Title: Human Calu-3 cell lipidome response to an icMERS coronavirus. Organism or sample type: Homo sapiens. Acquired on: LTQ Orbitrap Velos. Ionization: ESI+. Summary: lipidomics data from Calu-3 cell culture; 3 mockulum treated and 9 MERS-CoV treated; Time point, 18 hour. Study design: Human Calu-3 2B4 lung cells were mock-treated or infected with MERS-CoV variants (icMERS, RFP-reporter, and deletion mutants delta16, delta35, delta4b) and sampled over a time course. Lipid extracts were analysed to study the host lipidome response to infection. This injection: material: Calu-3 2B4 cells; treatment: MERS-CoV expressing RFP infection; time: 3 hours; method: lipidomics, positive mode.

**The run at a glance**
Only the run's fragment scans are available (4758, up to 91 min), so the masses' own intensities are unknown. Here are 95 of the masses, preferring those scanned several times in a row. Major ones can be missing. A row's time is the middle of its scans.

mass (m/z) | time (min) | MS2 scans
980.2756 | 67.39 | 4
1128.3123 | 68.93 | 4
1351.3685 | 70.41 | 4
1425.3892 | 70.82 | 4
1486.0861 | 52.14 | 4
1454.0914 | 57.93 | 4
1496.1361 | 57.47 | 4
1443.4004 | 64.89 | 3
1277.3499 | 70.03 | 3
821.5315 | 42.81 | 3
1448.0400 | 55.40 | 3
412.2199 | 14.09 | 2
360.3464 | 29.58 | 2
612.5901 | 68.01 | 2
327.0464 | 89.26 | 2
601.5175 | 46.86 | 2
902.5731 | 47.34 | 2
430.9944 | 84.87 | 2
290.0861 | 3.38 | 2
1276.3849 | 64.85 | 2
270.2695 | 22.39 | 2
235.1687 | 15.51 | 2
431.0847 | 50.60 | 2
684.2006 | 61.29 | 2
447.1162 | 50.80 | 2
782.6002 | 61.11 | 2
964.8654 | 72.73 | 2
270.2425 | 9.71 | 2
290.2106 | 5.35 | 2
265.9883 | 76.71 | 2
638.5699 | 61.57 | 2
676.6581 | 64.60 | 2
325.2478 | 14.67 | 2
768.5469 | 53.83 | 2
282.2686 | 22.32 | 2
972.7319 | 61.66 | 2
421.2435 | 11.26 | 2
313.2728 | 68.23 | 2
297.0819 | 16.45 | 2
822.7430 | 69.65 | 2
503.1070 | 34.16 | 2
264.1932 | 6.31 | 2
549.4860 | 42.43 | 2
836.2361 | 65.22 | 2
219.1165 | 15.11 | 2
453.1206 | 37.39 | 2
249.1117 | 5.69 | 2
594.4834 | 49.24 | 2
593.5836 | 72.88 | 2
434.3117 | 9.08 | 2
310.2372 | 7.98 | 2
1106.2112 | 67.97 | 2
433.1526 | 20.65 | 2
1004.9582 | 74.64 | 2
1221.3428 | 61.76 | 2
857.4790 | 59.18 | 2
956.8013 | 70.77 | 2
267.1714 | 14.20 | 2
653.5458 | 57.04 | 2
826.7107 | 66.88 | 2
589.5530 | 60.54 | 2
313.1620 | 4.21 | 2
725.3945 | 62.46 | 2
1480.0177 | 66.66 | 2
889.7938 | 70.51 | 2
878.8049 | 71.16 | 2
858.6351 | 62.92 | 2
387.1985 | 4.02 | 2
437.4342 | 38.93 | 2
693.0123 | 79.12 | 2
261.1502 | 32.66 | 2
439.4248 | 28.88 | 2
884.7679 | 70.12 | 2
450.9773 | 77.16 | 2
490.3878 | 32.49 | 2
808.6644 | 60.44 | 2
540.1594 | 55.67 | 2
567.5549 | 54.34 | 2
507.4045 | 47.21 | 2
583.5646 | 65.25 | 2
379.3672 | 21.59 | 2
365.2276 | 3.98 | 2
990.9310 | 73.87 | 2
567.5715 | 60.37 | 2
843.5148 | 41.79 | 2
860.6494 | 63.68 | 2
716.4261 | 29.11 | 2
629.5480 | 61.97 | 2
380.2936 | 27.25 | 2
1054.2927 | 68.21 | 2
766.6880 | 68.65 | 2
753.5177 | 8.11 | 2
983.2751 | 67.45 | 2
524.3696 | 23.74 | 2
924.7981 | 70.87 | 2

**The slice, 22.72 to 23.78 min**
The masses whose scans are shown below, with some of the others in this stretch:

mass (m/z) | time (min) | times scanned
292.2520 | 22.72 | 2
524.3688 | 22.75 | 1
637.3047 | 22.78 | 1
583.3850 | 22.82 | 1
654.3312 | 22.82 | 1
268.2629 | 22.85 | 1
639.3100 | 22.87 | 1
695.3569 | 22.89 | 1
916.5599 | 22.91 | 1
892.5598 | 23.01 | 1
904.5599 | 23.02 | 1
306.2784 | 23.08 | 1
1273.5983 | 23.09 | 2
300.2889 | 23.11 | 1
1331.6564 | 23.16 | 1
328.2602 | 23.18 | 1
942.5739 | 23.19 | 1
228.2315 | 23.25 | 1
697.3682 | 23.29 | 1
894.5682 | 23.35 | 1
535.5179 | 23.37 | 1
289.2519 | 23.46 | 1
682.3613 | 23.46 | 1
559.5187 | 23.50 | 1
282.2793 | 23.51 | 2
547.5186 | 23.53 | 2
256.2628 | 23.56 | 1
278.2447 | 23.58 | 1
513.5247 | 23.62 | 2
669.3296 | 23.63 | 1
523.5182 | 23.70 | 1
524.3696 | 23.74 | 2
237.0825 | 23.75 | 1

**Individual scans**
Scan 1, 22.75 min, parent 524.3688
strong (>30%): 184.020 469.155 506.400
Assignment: Ion formula probably C26H55NO7P+. Much of the strong signal is not assigned to this ion.

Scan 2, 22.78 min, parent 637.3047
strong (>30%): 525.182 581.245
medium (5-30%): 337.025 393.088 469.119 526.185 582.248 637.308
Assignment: Losses from the precursor: C4H8 to 581.245. Fragment formulas: 581.245 C29H43O8P2+, 525.182 C25H35O8P2+, 393.088 C15H23O8P2+. Ion formula probably C33H51O8P2+. Confidence 0.58.
Candidates for C33H50O8P2 [M+H]+, with the chance of each: 0.29 CC(C)(C)c1ccc(OP2(=O)OCC3(CO2)COP(=O)(Oc2ccc(C(C)(C)C)cc2C(C)(C)C)OC3)c(C(C)(C)C)c1; 0.71 none of these

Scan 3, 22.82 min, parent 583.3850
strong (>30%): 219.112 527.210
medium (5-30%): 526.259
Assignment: Ion formula probably C33H51N4O5+. This ion alone may not settle the call.

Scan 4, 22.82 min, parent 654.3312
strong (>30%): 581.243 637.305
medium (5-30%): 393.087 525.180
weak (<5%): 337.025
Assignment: Peaks explained: 637.305 C33H51O8P2+, 581.243 C29H43O8P2+, 525.180 C25H35O8P2+, 393.087 C15H23O8P2+. Ion formula probably C33H54NO8P2+. Confidence 0.58.
Candidates for C33H50O8P2 [M+NH4]+, with the chance of each: 0.33 CC(C)(C)c1ccc(OP2(=O)OCC3(CO2)COP(=O)(Oc2ccc(C(C)(C)C)cc2C(C)(C)C)OC3)c(C(C)(C)C)c1; 0.67 none of these

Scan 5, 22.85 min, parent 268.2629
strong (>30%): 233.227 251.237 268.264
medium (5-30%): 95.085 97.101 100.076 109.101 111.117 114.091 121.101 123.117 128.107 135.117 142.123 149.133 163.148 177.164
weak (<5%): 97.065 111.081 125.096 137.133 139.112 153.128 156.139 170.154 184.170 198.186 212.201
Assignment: Losses from the precursor: NH3 to 251.237, H2O + NH3 to 233.227. Assigned ions: 251.237 C17H31O+, 233.227 C17H29+, 97.101 C7H13+. Tentatively the lipid FA 17:1 amide (C17H33NO, [M+H]+). Confidence 0.57.

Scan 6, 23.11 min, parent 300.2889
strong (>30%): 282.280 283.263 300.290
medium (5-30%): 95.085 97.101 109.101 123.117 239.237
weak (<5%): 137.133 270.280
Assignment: Losses from the precursor: NH3 to 283.263, H2O to 282.280. Assigned ions: 283.263 C18H35O2+, 282.280 C18H36NO+, 109.101 C8H13+, 95.085 C7H11+. [M+H]+ of C18H37NO2; probably Palmitoylethanolamide, CCCCCCCCCCCCCCCC(=O)NCCO or a near isomer. Confidence 0.75. Class: Organonitrogen compounds.

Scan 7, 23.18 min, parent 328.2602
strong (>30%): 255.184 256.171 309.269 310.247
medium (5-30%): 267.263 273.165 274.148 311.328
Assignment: The ion is C20H35NNaO+. This ion alone may not settle the call. Much of the strong signal is not assigned to this ion.

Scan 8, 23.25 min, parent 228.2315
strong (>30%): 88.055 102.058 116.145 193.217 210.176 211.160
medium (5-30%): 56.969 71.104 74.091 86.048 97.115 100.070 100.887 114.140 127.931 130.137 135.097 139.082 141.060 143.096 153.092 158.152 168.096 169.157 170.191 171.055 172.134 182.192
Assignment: Ion formula probably C14H30NO+. A better scan would help confirm this. Much of the strong signal is not assigned to this ion.

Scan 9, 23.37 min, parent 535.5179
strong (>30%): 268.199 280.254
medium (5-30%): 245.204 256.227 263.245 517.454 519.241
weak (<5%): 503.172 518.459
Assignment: Ion formula probably C34H67N2O2+. This ion alone may not settle the call. Much of the strong signal is not assigned to this ion.

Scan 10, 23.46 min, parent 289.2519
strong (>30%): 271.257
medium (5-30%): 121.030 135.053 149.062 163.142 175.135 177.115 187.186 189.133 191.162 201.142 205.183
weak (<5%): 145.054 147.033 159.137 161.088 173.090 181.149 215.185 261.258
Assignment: Ion formula probably C20H33O+. A better scan would help confirm this. Much of the strong signal is not assigned to this ion.

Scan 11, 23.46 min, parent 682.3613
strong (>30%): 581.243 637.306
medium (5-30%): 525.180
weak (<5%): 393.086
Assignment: Losses from the precursor: C2H7N to 637.306. Candidate ion formulas, none certain: C31H56NO15+ 0.38.

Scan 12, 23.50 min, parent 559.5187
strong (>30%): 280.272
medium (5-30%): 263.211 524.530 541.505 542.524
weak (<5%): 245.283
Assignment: The ion is C36H67N2O2+. A better scan would help confirm this. Much of the strong signal is not assigned to this ion.

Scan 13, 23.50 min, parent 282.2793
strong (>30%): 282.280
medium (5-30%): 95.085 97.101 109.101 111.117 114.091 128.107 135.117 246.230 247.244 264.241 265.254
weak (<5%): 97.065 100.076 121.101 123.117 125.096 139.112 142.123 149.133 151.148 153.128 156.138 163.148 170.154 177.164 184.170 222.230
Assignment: Losses from the precursor: NH3 to 265.254, H2O + NH3 to 247.244. Assigned product ions: 135.117 C10H15+, 128.107 C7H14NO+, 114.091 C6H12NO+, 109.101 C8H13+, 97.101 C7H13+, 95.085 C7H11+. The ion is C18H36NO+. Confidence 0.96. Class: Fatty Acyls.

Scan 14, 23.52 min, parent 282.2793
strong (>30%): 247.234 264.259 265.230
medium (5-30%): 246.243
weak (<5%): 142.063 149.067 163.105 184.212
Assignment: The ion is C18H36NO+. A better scan would help confirm this. Much of the strong signal is not assigned to this ion.

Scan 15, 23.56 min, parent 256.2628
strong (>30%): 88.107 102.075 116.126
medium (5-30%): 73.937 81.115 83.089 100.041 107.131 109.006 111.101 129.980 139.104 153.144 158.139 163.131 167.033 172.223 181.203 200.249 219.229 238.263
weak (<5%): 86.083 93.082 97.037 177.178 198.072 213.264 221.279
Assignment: Ion formula probably C16H34NO+. Much of the strong signal is not assigned to this ion.

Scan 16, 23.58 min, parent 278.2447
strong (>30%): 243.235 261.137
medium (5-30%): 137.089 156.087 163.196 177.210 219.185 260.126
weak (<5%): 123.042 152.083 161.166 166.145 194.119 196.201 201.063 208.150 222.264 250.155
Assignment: Ion formula probably C16H33NNaO+. This ion alone may not settle the call. Much of the strong signal is not assigned to this ion.

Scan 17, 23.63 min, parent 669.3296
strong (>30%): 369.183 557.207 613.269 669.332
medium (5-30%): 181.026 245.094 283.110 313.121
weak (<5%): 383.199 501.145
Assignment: Losses from the precursor: C4H8 to 613.269. Candidate ion formulas, none certain: C41H46N2NaO5+ 0.14.

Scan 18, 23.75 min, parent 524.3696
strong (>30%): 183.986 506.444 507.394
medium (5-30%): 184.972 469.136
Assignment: The ion is C26H55NO7P+. Much of the strong signal is not assigned to this ion.

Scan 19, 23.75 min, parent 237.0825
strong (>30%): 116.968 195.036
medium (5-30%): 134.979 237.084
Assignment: Reads as inorganic or metal-containing ion. Confidence 0.93.

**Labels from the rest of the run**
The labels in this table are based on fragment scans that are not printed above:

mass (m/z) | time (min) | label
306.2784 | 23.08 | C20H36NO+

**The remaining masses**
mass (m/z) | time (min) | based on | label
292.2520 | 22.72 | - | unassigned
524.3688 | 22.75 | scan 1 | tentatively C26H55NO7P+ (the spectrum may be mixed)
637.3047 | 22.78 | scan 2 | tentatively C33H51O8P2+
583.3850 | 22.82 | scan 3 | tentatively C33H51N4O5+
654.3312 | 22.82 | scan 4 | tentatively C33H54NO8P2+
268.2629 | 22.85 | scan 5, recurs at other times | tentatively FA 17:1 amide, C17H33NO [M+H]+, usually a lab contaminant (perhaps background, or a peak's tail)
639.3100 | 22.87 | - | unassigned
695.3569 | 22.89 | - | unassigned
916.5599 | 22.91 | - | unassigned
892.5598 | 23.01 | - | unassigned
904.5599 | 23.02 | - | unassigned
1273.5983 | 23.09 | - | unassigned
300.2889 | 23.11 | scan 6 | likely Palmitoylethanolamide or an isomer, C18H37NO2 [M+H]+
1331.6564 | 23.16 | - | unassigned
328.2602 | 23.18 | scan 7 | probably C20H35NNaO+ (the spectrum may be mixed)
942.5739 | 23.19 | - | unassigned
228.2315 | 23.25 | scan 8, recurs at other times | tentatively C14H30NO+ (the spectrum may be mixed) (perhaps background, or a peak's tail)
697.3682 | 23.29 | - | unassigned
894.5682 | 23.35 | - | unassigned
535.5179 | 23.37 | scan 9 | tentatively C34H67N2O2+ (the spectrum may be mixed)
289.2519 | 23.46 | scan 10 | tentatively C20H33O+ (the spectrum may be mixed)
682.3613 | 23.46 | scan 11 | unassigned
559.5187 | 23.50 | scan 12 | probably C36H67N2O2+ (the spectrum may be mixed)
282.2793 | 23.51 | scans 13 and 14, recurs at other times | C18H36NO+ (perhaps background, or a peak's tail)
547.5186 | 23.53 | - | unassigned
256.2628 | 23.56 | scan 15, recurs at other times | tentatively C16H34NO+ (the spectrum may be mixed) (perhaps background, or a peak's tail)
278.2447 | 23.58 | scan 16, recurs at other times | tentatively C16H33NNaO+ (the spectrum may be mixed) (perhaps background, or a peak's tail)
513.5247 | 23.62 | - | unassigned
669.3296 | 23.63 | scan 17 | unassigned
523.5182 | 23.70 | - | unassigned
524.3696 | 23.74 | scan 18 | probably C26H55NO7P+ (the spectrum may be mixed)
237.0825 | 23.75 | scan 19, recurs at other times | probably an inorganic or metal-containing ion (perhaps background, or a peak's tail)